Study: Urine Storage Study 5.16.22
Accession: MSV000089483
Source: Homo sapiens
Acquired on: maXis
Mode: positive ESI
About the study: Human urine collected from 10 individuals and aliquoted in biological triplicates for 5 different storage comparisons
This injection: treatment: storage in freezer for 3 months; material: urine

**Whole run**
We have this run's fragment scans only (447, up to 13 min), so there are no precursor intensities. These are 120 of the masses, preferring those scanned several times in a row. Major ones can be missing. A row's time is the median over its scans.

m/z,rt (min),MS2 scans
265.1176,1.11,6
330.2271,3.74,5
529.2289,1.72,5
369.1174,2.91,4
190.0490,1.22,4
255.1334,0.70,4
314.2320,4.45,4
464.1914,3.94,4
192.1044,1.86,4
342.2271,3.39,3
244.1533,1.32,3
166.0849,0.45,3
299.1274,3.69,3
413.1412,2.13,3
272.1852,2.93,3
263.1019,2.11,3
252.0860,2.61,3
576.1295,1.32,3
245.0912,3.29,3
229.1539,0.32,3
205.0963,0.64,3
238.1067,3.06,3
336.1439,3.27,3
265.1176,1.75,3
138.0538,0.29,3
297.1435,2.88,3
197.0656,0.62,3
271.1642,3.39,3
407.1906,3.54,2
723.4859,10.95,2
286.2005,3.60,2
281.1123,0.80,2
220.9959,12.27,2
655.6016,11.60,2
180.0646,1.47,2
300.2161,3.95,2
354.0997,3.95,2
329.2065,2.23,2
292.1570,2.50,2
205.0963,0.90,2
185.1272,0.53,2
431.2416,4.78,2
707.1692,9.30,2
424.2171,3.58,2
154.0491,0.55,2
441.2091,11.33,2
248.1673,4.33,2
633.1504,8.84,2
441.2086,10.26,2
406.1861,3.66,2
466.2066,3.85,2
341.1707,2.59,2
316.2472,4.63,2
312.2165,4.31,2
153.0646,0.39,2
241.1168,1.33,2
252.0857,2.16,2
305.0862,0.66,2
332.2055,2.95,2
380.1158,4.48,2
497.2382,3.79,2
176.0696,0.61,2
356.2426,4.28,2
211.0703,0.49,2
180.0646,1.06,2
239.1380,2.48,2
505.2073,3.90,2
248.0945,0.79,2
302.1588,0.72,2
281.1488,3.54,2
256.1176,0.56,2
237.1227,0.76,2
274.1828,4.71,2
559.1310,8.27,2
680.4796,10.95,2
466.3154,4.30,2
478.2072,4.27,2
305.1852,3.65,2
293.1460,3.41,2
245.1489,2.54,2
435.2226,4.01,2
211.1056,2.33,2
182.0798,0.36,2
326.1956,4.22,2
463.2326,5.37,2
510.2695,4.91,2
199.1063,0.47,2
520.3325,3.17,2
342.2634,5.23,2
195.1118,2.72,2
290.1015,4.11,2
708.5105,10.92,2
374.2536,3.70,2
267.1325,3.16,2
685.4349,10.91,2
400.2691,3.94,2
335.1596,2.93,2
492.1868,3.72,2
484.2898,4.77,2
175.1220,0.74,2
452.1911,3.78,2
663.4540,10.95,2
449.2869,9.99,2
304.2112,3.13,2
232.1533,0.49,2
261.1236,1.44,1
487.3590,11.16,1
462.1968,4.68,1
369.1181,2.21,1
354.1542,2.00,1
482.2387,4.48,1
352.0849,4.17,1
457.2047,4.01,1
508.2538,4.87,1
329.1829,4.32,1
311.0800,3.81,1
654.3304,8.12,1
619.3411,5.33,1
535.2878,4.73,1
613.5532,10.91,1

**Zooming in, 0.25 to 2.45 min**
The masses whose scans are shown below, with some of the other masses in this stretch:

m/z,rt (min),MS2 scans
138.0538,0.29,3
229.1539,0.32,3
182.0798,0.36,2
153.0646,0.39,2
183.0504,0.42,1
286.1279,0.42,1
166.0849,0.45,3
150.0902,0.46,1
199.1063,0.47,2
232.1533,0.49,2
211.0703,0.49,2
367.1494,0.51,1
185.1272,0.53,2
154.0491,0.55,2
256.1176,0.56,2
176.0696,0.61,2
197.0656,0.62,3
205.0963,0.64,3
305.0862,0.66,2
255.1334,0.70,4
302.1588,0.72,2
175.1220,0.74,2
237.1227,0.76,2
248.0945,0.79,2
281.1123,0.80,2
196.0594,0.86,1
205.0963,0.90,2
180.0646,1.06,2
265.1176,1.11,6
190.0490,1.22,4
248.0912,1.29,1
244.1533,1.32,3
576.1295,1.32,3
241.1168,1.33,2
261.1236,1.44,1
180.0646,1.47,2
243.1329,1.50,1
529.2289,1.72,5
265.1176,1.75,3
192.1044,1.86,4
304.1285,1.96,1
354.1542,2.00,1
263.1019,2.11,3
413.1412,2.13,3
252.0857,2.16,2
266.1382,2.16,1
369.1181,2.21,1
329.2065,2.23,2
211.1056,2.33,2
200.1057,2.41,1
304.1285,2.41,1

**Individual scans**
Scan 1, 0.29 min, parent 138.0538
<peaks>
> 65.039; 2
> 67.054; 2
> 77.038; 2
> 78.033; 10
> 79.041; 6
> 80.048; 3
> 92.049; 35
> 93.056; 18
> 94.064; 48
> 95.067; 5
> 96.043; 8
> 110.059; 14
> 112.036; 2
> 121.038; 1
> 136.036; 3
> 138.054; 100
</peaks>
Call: The ion is C7H8NO2+. Confidence 1.00. Likely class: Pyridines and derivatives.
Fragment ions:
  65.039 C5H5+ loss of C2H3NO2
  78.033 C5H4N+ loss of C2H4O2
  80.048 C5H6N+ loss of C2H2O2
  92.049 C6H6N+ loss of CH2O2
  94.064 C6H8N+ loss of CO2
  96.043 C5H6NO+ loss of C2H2O
  110.059 C6H8NO+ loss of CO
  138.054 precursor

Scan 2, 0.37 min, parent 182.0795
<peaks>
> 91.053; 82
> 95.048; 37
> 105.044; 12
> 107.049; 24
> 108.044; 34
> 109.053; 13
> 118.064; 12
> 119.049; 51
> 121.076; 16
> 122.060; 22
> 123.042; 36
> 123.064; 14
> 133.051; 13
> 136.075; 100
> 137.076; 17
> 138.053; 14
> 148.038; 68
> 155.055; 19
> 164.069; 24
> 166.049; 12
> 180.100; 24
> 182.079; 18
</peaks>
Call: [M+H]+ of C9H11NO3: Tyrosine, NC(Cc1ccc(O)cc1)C(=O)O. Confidence 0.91.
Fragment ions:
  91.053 C7H7+ benzyl/tropylium
  95.048 C6H7O+ (piece *c1ccc(O)cc1)
  107.049 C7H7O+ hydroxybenzyl
  108.044 C6H6NO+ loss of C3H6O2
  118.064 C8H8N+ loss of CH2O2 + H2O
  119.049 C8H7O+ loss of CH5NO2
  122.060 C7H8NO+ loss of C2H4O2
  123.042 C7H7O2+ loss of C2H5NO
  136.075 C8H10NO+ tyrosine immonium
  138.053 C7H8NO2+ loss of C2H4O
  148.038 C8H6NO2+
  164.069 C9H10NO2+ loss of H2O
  166.049 C8H8NO3+ loss of CH4
  182.079 precursor
Possible structures for C9H11NO3 [M+H]+ (probability):
  0.91 Tyrosine, NC(Cc1ccc(O)cc1)C(=O)O
  0.09 not listed

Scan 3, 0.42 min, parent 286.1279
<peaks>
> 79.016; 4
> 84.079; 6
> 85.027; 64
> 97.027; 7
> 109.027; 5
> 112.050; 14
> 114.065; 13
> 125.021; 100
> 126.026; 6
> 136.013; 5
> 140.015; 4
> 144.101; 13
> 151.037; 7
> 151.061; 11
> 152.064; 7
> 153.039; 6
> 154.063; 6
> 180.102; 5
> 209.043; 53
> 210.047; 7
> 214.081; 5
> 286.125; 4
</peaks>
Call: Likely formula C13H19NO6 ([M+H]+, ion C13H20NO6+). Confidence 0.91.
Fragment ions:
  79.016 C5H3O+
  84.079 C5H10N+
  85.027 C4H5O2+
  97.027 C5H5O2+
  109.027 C6H5O2+
  125.021 C6H5O3+
  144.101 C7H14NO2+
  151.037 C8H7O3+
  153.039 C4H9O6+
  154.063 C11H8N+
  209.043 C10H9O5+
  286.125 precursor
Possible structures for C13H19NO6 [M+H]+ (probability):
  0.49 5-hydroxymethyl-2-furoylcarnitine, C[N+](C)(C)CC(CC(=O)[O-])OC(=O)c1ccc(CO)o1
  0.07 C=C(C(=C)C(=O)OC(CC(=O)[O-])C[N+](C)(C)C)C(=O)O
  0.04 C[N+](C)(C)CC(O)(CC(=O)[O-])C(=O)c1ccc(CO)o1
  0.40 not listed

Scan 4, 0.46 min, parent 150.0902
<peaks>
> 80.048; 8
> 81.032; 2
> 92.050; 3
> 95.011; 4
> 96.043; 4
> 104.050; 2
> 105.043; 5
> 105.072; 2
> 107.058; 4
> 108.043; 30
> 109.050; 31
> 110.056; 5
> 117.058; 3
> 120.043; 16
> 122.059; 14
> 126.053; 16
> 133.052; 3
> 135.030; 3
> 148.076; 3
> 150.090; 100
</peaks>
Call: The ion is C9H12NO+. Confidence 0.99.
Fragment ions:
  80.048 C5H6N+ loss of C4H6O
  81.032 C5H5O+ loss of C4H7N
  96.043 C5H6NO+ loss of C4H6
  104.050 C7H6N+ loss of C2H6O
  108.043 C6H6NO+ loss of C3H6
  120.043 C7H6NO+ loss of C2H6
  122.059 C7H8NO+ loss of C2H4
  150.090 precursor

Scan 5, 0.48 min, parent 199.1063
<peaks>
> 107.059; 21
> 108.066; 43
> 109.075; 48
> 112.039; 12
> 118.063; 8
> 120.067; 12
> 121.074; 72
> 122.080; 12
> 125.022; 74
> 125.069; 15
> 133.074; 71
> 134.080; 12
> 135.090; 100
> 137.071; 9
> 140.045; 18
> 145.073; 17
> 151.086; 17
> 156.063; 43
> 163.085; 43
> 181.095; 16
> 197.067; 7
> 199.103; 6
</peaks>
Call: Likely formula C9H14N2O3 ([M+H]+, ion C9H15N2O3+). Confidence 0.99. Likely class: Diazines.
Fragment ions:
  107.059 C6H7N2+ loss of C3H8O3
  109.075 C6H9N2+ loss of C3H6O3
  112.039 C5H6NO2+ loss of C4H9NO
  118.063 C8H8N+
  121.074 C7H9N2+ loss of C2H6O3
  125.022 C6H5O3+ loss of C3H10N2
  125.069 C6H9N2O+ loss of C3H6O2
  133.074 C8H9N2+
  135.090 C8H11N2+ loss of CH2O2 + H2O
  137.071 C7H9N2O+ loss of C2H6O2
  145.073 C9H9N2+ loss of 3 H2O
  151.086 C8H11N2O+ loss of CH4O2
  156.063 C7H10NO3+ loss of C2H5N
  163.085 C9H11N2O+ loss of 2 H2O
  181.095 C9H13N2O2+ loss of H2O
Possible structures for C9H14N2O3 [M+H]+ (probability):
  0.41 2-Methyl-3-(2',3',4'-trihydroxybutyl)pyrazine, Cc1nccnc1CC(O)C(O)CO
  0.10 4-(6-methylpyrazin-2-yl)butane-1,2,3-triol, Cc1cncc(CC(O)C(O)CO)n1
  0.49 not listed

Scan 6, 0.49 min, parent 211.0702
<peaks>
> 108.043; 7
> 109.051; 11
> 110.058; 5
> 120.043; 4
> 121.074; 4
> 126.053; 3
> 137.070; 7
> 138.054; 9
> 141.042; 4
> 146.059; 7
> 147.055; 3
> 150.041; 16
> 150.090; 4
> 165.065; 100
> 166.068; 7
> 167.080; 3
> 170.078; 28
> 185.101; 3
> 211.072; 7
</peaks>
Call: Likely formula C9H10N2O4 ([M+H]+, ion C9H11N2O4+). Confidence 0.80. Likely class: Carboxylic acids and derivatives.
Fragment ions:
  108.043 C6H6NO+
  110.058 C6H8NO+
  120.043 C7H6NO+ loss of C2H5NO3
  137.070 C7H9N2O+ loss of C2H2O3
  138.054 C7H8NO2+ loss of C2H3NO2
  165.065 C8H9N2O2+ loss of CH2O2
Possible structures for C9H10N2O4 [M+H]+ (probability):
  0.24 2-[(1-methyl-6-oxopyridine-3-carbonyl)amino]acetic acid, Cn1cc(C(=O)NCC(=O)O)ccc1=O
  0.76 not listed

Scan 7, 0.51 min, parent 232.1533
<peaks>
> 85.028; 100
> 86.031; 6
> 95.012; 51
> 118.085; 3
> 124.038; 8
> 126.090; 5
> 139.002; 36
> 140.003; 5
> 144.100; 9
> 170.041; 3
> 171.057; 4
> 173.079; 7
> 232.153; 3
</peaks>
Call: Lipid: CAR 4:0 (C11H21NO4, [M+H]+). Branching and the place of the chain on the backbone are not determined.
Fragment ions:
  85.028 C4H5O2+
  95.012 C5H3O2+
  124.038 C6H6NO2+
  126.090 C7H12NO+
  144.100 C7H14NO2+ loss of C4H8O2
  173.079 C8H13O4+ loss of C3H9N
  232.153 precursor

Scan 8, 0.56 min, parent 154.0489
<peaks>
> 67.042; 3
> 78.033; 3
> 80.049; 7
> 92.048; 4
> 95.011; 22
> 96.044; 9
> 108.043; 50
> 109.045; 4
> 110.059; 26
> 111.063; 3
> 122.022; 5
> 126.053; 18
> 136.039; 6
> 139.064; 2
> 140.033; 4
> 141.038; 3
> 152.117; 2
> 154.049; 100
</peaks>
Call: Likely formula C7H7NO3 ([M+H]+, ion C7H8NO3+). Confidence 0.98. Likely class: Pyridines and derivatives.
Fragment ions:
  78.033 C5H4N+ loss of C2H4O3
  80.049 C5H6N+ loss of C2H2O3
  92.048 C6H6N+ loss of CH2O3
  95.011 C5H3O2+ loss of C2H5NO
  96.044 C5H6NO+ loss of C2H2O2
  108.043 C6H6NO+ loss of CH2O2
  110.059 C6H8NO+ loss of CO2
  122.022 C6H4NO2+ loss of CH4O
  126.053 C6H8NO2+ loss of CO
  136.039 C7H6NO2+ loss of H2O
  140.033 C6H6NO3+ loss of CH2
  154.049 precursor
Possible structures for C7H7NO3 [M+H]+ (probability):
  0.18 1-Methyl-6-oxo-1,6-dihydropyridine-3-carboxylic acid, Cn1cc(C(=O)O)ccc1=O
  0.82 not listed

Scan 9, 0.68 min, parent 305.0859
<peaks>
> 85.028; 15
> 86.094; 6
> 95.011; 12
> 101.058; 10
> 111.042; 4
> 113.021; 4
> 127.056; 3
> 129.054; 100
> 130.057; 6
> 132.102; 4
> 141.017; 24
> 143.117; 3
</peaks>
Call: Likely formula C12H16O9 ([M+H]+, ion C12H17O9+). Confidence 0.92. Likely class: Organooxygen compounds.
Fragment ions:
  85.028 C4H5O2+
  95.011 C5H3O2+
  101.058 C5H9O2+
  111.042 C6H7O2+
  113.021 C5H5O3+
  129.054 C6H9O3+
  141.017 C6H5O4+
Possible structures for C12H16O9 [M+H]+ (probability):
  0.16 CC1=C(OC2OC(C(=O)O)C(O)C(O)C2O)C(=O)C(C)O1 (in silico)
  0.84 not listed

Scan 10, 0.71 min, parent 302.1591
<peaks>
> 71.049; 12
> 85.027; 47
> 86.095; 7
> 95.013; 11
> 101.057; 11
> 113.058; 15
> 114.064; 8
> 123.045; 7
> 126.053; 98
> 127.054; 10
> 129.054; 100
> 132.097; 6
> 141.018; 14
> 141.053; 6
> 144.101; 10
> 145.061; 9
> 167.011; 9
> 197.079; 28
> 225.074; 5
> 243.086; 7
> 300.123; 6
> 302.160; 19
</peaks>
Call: acylcarnitine; CAR 7:2;O2; C14H23NO6; [M+H]+.
Fragment ions:
  71.049 C4H7O+
  85.027 C4H5O2+
  86.095 C5H12N+
  95.013 C5H3O2+
  113.058 C6H9O2+
  126.053 C6H8NO2+
  129.054 C6H9O3+
  141.053 C7H9O3+
  144.101 C7H14NO2+
  197.079 C10H13O4+
  225.074 C11H13O5+
  243.086 C11H15O6+ loss of C3H9N
  302.160 precursor

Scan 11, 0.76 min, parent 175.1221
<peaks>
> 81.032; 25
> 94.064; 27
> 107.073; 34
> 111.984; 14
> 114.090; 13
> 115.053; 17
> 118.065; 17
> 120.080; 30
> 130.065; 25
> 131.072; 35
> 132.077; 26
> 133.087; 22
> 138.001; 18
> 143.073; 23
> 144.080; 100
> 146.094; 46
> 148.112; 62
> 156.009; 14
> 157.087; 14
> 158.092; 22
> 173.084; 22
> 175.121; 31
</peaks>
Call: Likely formula C11H14N2 ([M+H]+, ion C11H15N2+). Confidence 0.74.
Fragment ions:
  94.064 C6H8N+ loss of C5H7N
  115.053 C9H7+ loss of C2H8N2
  118.065 C8H8N+ loss of C3H7N
  120.080 C8H10N+ loss of C3H5N
  130.065 C9H8N+ loss of C2H7N
  144.080 C10H10N+ loss of CH5N
  175.121 precursor

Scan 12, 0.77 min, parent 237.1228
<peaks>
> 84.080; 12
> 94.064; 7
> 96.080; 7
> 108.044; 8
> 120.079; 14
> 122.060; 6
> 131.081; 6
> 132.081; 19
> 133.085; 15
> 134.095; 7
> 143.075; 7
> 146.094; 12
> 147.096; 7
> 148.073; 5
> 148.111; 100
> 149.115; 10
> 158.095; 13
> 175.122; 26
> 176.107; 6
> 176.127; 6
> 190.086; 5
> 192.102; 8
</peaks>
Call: The ion is C12H17N2O3+. Confidence 0.99.
Fragment ions:
  84.080 C5H10N+
  94.064 C6H8N+
  96.080 C6H10N+
  108.044 C6H6NO+
  120.079 C8H10N+
  122.060 C7H8NO+
  131.081 C5H11N2O2+
  132.081 C9H10N+
  134.095 C9H12N+
  146.094 C10H12N+ loss of C2H5NO3
  148.073 C9H10NO+ loss of C3H7NO2
  148.111 C10H14N+ loss of C2H3NO3
  158.095 C11H12N+ loss of CH5NO3
  175.122 C11H15N2+ loss of CH2O3
  190.086 C11H12NO2+ loss of CH5NO
  192.102 C11H14NO2+ loss of CH3NO

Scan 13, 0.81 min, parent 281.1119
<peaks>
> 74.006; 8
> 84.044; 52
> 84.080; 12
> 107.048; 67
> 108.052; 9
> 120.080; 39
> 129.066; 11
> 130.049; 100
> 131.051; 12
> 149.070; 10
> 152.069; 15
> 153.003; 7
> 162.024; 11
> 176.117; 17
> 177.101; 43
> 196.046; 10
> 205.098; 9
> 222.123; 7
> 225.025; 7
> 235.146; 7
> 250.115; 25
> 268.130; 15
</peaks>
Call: Likely formula C13H16N2O5 ([M+H]+, ion C13H17N2O5+). Confidence 0.97.
Fragment ions:
  84.044 C4H6NO+
  84.080 C5H10N+
  107.048 C7H7O+
  120.080 C8H10N+
  129.066 C5H9N2O2+
  130.049 C5H8NO3+
  149.070 C8H9N2O+
  152.069 C8H10NO2+
  177.101 C10H13N2O+
Possible structures for C13H16N2O5 [M+H]+ (probability):
  0.14 3-hydroxyphenylacetoylglutamine, NC(=O)CCC(NC(=O)Cc1cccc(O)c1)C(=O)O
  0.06 NC(=O)CCC(NC(=O)Cc1ccc(O)cc1)C(=O)O (in silico)
  0.80 not listed

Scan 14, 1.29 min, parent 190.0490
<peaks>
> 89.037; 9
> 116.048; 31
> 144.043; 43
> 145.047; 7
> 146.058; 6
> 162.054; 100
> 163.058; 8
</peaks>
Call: [M+H]+ of Kynurenic acid (C10H7NO3); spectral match. O=C(O)c1cc(=O)c2ccccc2[nH]1 Alternative with the same formula: 1-oxo-1,2-dihydroisoquinoline-3-carboxylic acid (O=C(O)c1cc2ccccc2c(=O)[nH]1). Compound class: Organoheterocyclic compounds / Quinolines and derivatives.
Fragment ions:
  89.037 C7H5+
  116.048 C8H6N+ loss of C2H2O3
  144.043 C9H6NO+ loss of CH2O2
  162.054 C9H8NO2+ loss of CO

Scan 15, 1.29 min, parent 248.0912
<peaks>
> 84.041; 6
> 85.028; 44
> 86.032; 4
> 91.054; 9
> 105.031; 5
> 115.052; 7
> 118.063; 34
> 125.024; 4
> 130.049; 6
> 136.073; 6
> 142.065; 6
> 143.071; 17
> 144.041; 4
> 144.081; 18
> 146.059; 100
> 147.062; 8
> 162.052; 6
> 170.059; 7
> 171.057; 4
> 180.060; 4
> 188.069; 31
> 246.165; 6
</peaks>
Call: Likely formula C13H13NO4 ([M+H]+, ion C13H14NO4+). Confidence 0.80.
Fragment ions:
  85.028 C4H5O2+
  91.054 C7H7+
  118.063 C8H8N+
  130.049 C5H8NO3+
  136.073 C8H10NO+
  144.081 C10H10N+
  146.059 C9H8NO+
  170.059 C11H8NO+ loss of C2H6O3
  188.069 C11H10NO2+ loss of C2H4O2

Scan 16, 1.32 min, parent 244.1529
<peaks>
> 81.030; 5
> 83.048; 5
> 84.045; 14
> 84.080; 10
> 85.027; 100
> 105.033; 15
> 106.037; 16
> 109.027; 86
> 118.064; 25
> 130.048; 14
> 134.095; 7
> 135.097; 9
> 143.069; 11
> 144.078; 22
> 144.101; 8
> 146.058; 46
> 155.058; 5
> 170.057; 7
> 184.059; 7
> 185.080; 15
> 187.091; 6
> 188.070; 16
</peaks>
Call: Fragments are those of a acylcarnitine. Mass fits CAR 5:1, C12H21NO4, as [M+H]+. Double-bond position and branching are not determined.
Fragment ions:
  83.048 C5H7O+
  84.080 C5H10N+
  85.027 C4H5O2+
  105.033 C7H5O+
  109.027 C6H5O2+
  118.064 C8H8N+
  130.048 C5H8NO3+
  134.095 C9H12N+
  143.069 C7H11O3+
  144.078 C10H10N+
  144.101 C7H14NO2+
  146.058 C9H8NO+
  185.080 C9H13O4+ loss of C3H9N

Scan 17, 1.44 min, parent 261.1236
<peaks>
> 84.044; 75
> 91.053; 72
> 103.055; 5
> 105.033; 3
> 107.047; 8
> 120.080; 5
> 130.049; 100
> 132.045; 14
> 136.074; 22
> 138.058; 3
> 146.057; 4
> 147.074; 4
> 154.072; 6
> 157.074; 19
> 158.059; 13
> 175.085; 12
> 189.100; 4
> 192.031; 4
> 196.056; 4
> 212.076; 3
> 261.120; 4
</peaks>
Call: Ion formula probably C14H17N2O3+. The call may need more than this one scan. Confidence 0.75.
Fragment ions:
  84.044 C4H6NO+
  91.053 C7H7+
  103.055 C8H7+
  107.047 C7H7O+
  120.080 C8H10N+
  130.049 C5H8NO3+
  132.045 C8H6NO+
  136.074 C8H10NO+
  147.074 C5H11N2O3+
  157.074 C10H9N2+
  158.059 C10H8NO+
  175.085 C10H11N2O+ loss of C4H6O2
  261.120 precursor

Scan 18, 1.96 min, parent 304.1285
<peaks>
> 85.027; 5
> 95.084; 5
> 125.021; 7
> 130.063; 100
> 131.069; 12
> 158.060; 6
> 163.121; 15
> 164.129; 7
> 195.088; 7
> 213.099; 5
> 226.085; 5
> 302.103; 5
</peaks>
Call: Likely formula C15H17N3O4 ([M+H]+, ion C15H18N3O4+). Confidence 0.94. Likely class: Carboxylic acids and derivatives.
Fragment ions:
  85.027 C4H5O2+
  95.084 C7H11+
  125.021 C6H5O3+
  130.063 C9H8N+
  158.060 C10H8NO+
  163.121 C10H15N2+
  213.099 C13H13N2O+ loss of C2H5NO3
  226.085 C14H12NO2+ loss of CH6N2O2
Possible structures for C15H17N3O4 [M+H]+ (probability):
  0.20 indol-3-ylacetylglutamine, NC(=O)CCC(NC(=O)Cc1c[nH]c2ccccc12)C(=O)O
  0.03 NC(=O)C(CCC(=O)O)NC(=O)Cc1c[nH]c2ccccc12 (in silico)
  0.77 not listed

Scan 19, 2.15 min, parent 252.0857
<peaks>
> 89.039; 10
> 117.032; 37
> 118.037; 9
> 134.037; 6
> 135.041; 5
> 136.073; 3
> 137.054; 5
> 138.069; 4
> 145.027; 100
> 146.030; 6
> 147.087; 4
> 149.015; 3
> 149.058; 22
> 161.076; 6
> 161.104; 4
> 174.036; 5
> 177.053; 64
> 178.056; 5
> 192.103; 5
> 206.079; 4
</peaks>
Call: The ion is C12H14NO5+. Confidence 0.99.
Fragment ions:
  117.032 C8H5O+
  145.027 C9H5O2+
  149.058 C9H9O2+
  177.053 C10H9O3+ loss of C2H5NO2

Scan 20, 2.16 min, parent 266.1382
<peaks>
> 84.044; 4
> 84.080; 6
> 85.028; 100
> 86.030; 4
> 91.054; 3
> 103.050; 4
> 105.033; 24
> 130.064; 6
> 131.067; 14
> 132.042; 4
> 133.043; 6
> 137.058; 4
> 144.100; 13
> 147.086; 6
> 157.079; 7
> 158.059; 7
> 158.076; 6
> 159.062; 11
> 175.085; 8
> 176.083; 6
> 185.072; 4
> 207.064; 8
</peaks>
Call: The ion is C14H20NO4+. Confidence 1.00. Likely class: Benzene and substituted derivatives.
Fragment ions:
  84.044 C4H6NO+
  84.080 C5H10N+
  85.028 C4H5O2+
  105.033 C7H5O+
  130.064 C9H8N+
  144.100 C7H14NO2+
  207.064 C11H11O4+ loss of C3H9N

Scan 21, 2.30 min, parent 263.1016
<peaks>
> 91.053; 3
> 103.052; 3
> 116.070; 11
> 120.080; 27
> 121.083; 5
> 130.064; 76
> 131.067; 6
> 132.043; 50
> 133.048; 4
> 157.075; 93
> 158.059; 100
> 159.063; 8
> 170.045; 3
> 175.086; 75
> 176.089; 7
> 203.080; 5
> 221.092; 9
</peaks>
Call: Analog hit: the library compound | CC(=O)NC(Cc1c[nH]c2ccccc(=O)c12)C(=O)O | [M+H]+ | delta -12.0000 | -C. That gives C13H14N2O4 ([M+H]+). The scaffold is a hypothesis.
Fragment ions:
  103.052 C8H7+
  120.080 C8H10N+
  130.064 C9H8N+
  157.075 C10H9N2+
  158.059 C10H8NO+
  175.086 C10H11N2O+ loss of C3H4O3

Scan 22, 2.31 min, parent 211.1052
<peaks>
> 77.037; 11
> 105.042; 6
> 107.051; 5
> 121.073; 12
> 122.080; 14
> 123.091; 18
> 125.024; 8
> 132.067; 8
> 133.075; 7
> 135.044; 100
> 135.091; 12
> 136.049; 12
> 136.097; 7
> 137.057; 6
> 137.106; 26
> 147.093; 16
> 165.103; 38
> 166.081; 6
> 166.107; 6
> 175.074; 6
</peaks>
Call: Fragments with one fitting formula: 137.106 C8H13N2+, 123.091 C7H11N2+, 122.080 C4H12NO3+.

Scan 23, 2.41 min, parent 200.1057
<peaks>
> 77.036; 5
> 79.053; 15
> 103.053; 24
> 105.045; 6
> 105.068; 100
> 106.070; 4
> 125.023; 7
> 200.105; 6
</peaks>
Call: The ion is C13H14NO+. Confidence 0.99.
Fragment ions:
  79.053 C6H7+
  103.053 C8H7+ loss of C5H7NO
  105.068 C8H9+ loss of C5H5NO
  200.105 precursor

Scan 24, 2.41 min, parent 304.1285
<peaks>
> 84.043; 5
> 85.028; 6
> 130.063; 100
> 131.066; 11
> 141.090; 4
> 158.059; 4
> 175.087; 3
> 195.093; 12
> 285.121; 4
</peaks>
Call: Likely formula C15H17N3O4 ([M+H]+, ion C15H18N3O4+). Confidence 0.95. Likely class: Carboxylic acids and derivatives.
Fragment ions:
  84.043 C4H6NO+
  85.028 C4H5O2+
  130.063 C9H8N+
  141.090 C8H13O2+
  158.059 C10H8NO+
Possible structures for C15H17N3O4 [M+H]+ (probability):
  0.20 indol-3-ylacetylglutamine, NC(=O)CCC(NC(=O)Cc1c[nH]c2ccccc12)C(=O)O
  0.03 NC(=O)C(CCC(=O)O)NC(=O)Cc1c[nH]c2ccccc12 (in silico)
  0.77 not listed

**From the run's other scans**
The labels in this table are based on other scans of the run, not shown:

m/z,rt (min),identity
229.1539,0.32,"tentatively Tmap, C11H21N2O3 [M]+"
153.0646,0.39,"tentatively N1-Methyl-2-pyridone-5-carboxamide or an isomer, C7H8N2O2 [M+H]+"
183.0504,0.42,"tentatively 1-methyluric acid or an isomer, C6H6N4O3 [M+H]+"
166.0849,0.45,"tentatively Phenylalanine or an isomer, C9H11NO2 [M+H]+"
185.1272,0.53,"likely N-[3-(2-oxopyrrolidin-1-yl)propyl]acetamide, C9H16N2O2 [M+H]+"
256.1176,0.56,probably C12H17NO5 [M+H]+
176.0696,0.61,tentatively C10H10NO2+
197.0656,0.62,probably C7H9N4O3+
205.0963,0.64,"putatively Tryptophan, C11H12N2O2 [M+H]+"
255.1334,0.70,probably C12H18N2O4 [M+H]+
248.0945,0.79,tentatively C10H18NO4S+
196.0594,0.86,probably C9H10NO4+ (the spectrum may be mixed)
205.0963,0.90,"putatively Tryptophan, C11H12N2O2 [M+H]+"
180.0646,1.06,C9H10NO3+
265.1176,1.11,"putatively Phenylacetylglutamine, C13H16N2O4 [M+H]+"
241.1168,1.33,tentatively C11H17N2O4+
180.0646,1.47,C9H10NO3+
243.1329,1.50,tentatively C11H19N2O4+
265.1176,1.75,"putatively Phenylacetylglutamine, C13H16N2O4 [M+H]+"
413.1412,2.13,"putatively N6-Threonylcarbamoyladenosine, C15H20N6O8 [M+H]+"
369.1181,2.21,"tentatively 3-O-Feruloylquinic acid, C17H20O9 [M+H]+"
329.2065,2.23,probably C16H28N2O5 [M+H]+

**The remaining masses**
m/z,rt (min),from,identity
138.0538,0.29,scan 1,C7H8NO2+
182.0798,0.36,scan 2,"Tyrosine, C9H11NO3 [M+H]+"
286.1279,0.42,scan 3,probably C13H19NO6 [M+H]+
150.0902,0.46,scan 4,C9H12NO+
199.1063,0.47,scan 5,probably C9H14N2O3 [M+H]+
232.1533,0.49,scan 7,"CAR 4:0, C11H21NO4 [M+H]+"
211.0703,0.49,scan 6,probably C9H10N2O4 [M+H]+
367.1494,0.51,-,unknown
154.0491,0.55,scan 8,probably C7H7NO3 [M+H]+
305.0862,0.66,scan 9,probably C12H16O9 [M+H]+
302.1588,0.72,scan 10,"CAR 7:2;O2, C14H23NO6 [M+H]+"
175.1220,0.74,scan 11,probably C11H14N2 [M+H]+
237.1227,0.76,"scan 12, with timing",probably [M+H-H2O]+ of the molecule that gives 255.1334 (C12H18N2O4)
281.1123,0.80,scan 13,probably C13H16N2O5 [M+H]+
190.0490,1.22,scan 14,"putatively Kynurenic acid or an isomer, C10H7NO3 [M+H]+"
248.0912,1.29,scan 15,probably C13H13NO4 [M+H]+
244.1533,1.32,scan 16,"CAR 5:1, C12H21NO4 [M+H]+"
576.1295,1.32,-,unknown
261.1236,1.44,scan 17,tentatively C14H17N2O3+
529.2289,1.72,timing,probably [2M+H]+ of the molecule that gives 265.1176 (putatively Phenylacetylglutamine)
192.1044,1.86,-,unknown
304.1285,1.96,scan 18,probably C15H17N3O4 [M+H]+
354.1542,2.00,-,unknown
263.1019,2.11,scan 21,probably C13H14N2O4 [M+H]+
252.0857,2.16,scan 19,C12H14NO5+
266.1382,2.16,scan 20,C14H20NO4+
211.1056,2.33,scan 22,unknown
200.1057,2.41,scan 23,C13H14NO+
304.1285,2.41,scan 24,probably C15H17N3O4 [M+H]+

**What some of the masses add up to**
- At 0.70 min, 2 masses probably come from one molecule, C12H18N2O4: 255.1334 [M+H]+ and 237.1227 [M+H-H2O]+.
- At 1.75 min, 2 masses probably come from one molecule, putatively Phenylacetylglutamine (C13H16N2O4): 265.1176 [M+H]+ and 529.2289 [2M+H]+.